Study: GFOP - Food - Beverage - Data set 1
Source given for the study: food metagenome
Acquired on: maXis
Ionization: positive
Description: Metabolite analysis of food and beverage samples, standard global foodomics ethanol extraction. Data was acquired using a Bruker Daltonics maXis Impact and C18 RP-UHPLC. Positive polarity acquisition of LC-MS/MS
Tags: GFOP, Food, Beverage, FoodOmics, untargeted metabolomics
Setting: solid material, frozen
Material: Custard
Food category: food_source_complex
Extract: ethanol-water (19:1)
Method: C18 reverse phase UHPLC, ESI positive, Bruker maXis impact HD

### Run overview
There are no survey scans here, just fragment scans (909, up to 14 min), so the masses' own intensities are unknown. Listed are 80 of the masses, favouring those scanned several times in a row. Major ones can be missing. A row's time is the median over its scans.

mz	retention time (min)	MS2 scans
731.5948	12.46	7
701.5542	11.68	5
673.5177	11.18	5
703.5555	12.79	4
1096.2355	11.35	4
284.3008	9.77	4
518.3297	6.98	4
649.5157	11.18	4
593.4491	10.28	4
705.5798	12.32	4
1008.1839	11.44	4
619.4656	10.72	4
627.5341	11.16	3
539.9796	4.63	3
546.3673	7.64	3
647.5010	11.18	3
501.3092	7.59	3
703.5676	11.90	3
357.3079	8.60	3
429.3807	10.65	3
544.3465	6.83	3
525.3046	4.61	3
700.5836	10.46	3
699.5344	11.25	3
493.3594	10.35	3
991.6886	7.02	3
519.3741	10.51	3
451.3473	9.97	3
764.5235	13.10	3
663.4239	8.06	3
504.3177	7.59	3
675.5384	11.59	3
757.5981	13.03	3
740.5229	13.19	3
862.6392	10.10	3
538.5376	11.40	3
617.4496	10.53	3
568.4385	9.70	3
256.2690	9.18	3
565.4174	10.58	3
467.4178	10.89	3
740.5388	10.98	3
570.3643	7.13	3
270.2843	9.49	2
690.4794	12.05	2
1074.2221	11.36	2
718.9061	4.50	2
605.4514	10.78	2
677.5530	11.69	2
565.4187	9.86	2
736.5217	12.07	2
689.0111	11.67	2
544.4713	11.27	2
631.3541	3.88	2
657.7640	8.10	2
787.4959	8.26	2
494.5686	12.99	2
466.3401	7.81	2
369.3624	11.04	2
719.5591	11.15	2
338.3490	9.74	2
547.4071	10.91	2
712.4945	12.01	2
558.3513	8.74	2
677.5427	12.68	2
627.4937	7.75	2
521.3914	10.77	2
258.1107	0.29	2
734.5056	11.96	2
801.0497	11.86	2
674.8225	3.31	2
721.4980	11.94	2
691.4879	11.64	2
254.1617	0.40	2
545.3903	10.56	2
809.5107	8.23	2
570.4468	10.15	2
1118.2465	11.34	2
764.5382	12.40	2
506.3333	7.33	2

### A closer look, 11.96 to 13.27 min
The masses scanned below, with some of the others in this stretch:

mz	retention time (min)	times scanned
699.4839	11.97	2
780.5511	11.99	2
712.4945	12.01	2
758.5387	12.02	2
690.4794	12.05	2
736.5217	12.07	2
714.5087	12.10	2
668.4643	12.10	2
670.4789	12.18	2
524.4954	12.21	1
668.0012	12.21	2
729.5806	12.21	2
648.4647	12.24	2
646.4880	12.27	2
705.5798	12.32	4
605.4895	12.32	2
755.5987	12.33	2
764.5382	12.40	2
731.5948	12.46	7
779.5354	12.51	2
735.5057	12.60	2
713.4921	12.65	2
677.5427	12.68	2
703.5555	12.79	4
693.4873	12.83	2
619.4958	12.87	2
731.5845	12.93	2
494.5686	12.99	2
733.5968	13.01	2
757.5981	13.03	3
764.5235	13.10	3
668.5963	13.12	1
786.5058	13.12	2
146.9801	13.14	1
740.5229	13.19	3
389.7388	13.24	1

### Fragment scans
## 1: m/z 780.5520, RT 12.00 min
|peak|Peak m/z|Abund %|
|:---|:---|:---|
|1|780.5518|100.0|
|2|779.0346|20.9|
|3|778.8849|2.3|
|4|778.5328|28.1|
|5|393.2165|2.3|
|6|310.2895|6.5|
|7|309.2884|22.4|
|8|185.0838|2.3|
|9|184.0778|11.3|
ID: Tentative composition C42H80NNaO8P+. This ion alone may not settle the call.

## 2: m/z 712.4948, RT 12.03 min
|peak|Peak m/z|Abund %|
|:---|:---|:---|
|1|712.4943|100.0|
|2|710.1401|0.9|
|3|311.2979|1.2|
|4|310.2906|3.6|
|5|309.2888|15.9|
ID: Tentative composition C39H71NO8P+. This ion alone may not settle the call.

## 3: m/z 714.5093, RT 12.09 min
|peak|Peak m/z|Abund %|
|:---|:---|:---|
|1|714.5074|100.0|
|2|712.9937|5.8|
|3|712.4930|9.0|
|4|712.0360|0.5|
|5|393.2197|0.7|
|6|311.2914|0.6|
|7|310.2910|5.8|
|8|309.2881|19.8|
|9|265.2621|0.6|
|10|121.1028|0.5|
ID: Tentative composition C39H73NO8P+. This scan alone may not settle the call.

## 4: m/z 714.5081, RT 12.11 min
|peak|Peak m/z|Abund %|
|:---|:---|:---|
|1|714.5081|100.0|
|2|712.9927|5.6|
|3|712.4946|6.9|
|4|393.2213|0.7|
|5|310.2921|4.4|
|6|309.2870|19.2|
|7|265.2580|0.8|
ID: Composition C39H73NO8P+; not identified further. This scan alone may not settle the call.

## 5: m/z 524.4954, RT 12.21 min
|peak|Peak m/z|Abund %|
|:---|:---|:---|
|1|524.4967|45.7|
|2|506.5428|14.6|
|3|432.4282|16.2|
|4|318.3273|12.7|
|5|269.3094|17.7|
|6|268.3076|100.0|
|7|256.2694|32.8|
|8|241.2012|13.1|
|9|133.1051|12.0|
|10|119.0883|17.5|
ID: Unknown.

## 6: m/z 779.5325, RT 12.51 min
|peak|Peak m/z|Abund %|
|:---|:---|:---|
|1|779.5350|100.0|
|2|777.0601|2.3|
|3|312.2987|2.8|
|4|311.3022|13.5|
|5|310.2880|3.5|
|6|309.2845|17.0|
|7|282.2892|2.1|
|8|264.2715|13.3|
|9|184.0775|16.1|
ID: Tentative composition C41H77N2NaO8P+. This ion alone may not settle the call.

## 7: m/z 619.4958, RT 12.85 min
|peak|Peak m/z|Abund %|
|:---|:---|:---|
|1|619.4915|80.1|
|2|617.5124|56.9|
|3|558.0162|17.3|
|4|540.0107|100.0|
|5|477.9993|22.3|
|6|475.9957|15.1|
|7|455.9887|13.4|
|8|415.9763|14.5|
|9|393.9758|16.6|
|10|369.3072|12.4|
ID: Composition C36H68NaO6+; not identified further. This scan alone may not settle the call. Much of the strong signal is not assigned to this ion.

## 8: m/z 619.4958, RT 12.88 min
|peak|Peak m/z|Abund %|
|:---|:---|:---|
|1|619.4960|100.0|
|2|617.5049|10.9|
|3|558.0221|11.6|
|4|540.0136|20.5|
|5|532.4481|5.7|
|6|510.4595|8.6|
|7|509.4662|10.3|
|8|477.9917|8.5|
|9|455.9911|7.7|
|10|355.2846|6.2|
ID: Composition C36H68NaO6+; not identified further.

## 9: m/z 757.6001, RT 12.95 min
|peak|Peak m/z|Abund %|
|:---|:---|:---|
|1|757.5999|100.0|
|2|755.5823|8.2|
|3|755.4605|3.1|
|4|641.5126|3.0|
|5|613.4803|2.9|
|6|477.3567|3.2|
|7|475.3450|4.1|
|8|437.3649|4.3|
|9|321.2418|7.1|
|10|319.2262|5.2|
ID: Tentative composition C45H82NaO7+. This scan alone may not settle the call. (p = 0.68).
Peaks: 437.3649: C27H49O4+ | 475.3450: C29H47O5+ | 613.4803: C37H66NaO5+ | 641.5126: C39H70NaO5+ | 757.5999: precursor

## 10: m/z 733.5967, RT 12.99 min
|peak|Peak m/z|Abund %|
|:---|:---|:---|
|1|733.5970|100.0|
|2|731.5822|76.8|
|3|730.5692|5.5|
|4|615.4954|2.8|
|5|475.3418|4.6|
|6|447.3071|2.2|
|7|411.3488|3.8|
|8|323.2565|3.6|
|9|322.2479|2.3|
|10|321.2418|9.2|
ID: Tentative formulas, best first: C40H81N2O9+ 0.10.

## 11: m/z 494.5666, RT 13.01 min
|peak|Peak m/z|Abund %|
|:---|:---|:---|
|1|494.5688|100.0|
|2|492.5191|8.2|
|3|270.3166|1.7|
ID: Tentative composition C34H72N+.

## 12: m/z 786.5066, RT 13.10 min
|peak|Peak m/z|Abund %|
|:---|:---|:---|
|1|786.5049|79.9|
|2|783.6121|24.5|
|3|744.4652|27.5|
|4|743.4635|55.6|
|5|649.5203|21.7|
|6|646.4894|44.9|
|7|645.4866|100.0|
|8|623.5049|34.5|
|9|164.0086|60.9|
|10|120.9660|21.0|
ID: A weak lead: PE 38:6, C43H74NO8P, [M+Na]+. (p = 0.53).
Peaks: 164.0086: C2H8NNaO4P+ | 649.5203: C41H70NaO4+ | 743.4635: C41H69NaO8P+ (loss of C2H5N) | 786.5049: precursor

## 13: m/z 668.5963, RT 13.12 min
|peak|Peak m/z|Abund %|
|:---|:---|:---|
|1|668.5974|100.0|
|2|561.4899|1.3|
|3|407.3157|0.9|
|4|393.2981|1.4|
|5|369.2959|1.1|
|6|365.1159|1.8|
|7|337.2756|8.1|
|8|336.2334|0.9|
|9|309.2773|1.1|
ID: Lipid Cer 42:3;O2 (C42H79NO3, [M+Na]+); chains and positions are not fixed. This ion alone may not settle the call. (p = 0.91).
Peaks: 337.2756: C21H37O3+ | 668.5974: precursor

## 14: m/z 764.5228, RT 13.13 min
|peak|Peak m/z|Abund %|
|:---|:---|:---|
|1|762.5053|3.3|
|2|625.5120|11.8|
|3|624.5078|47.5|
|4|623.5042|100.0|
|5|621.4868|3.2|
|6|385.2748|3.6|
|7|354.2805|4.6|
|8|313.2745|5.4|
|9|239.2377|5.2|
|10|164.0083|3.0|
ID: Elutes with scan 12, and together they fit one molecule, C43H74NO8P, as [M+Na]+ there and [M+H]+ here. phosphatidylethanolamine; PE 38:6; C43H74NO8P; [M+H]+.
Peaks: 239.2377: C16H31O+ | 313.2745: C19H37O3+ | 354.2805: C24H36NO+ | 623.5042: C41H67O4+

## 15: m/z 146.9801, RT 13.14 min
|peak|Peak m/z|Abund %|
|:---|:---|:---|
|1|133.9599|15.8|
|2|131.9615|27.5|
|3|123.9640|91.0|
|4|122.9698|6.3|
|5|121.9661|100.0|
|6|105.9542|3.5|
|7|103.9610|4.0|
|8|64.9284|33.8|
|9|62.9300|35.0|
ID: Reads as inorganic or metal-containing ion. (p = 0.80)

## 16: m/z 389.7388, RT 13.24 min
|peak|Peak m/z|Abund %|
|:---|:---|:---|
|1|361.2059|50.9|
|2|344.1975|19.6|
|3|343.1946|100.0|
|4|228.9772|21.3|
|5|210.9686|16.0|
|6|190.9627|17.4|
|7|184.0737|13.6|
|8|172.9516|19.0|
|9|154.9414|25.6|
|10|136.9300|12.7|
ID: Reads as inorganic or metal-containing ion. This scan alone may not settle the call. (p = 0.76)

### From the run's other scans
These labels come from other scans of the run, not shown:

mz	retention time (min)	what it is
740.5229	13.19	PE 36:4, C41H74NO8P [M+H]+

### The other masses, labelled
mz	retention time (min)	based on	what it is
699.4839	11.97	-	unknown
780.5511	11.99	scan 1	tentatively C42H80NNaO8P+, in a PEG-type series, so probably a contaminant
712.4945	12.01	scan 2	tentatively C39H71NO8P+, in a PEG-type series, so probably a contaminant
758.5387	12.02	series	probably an ethoxylated polymer, in a series 44.026 Da apart in neutral mass
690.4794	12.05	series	probably an ethoxylated polymer, in a series 44.026 Da apart in neutral mass
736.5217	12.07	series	probably an ethoxylated polymer, in a series 44.026 Da apart in neutral mass
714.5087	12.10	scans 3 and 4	tentatively C39H73NO8P+, in a PEG-type series, so probably a contaminant
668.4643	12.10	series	probably an ethoxylated polymer, in a series 44.026 Da apart in neutral mass
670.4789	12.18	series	probably an ethoxylated polymer, in a series 44.026 Da apart in neutral mass
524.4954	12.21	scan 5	unknown
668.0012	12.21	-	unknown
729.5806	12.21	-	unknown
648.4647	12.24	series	probably an ethoxylated polymer, in a series 44.026 Da apart in neutral mass
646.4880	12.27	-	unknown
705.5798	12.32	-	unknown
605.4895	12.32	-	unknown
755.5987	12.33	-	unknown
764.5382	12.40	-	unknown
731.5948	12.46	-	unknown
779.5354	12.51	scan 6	tentatively C41H77N2NaO8P+
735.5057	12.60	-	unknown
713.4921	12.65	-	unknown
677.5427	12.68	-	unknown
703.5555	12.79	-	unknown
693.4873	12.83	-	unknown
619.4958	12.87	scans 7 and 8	probably C36H68NaO6+ (the spectrum may be mixed)
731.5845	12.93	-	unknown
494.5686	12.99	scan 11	tentatively C34H72N+
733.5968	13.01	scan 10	unknown
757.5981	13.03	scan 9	tentatively C45H82NaO7+
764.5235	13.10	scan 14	PE 38:6, C43H74NO8P [M+H]+
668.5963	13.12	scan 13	likely Cer 42:3;O2, C42H79NO3 [M+Na]+
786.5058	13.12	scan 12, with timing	probably [M+Na]+ of the molecule that gives 764.5235 (PE 38:6)
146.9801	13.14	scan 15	probably an inorganic or metal-containing ion
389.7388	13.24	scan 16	probably an inorganic or metal-containing ion

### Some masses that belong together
- At 13.10 min, 2 masses probably come from one molecule, PE 38:6 (C43H74NO8P): 764.5235 [M+H]+ and 786.5058 [M+Na]+.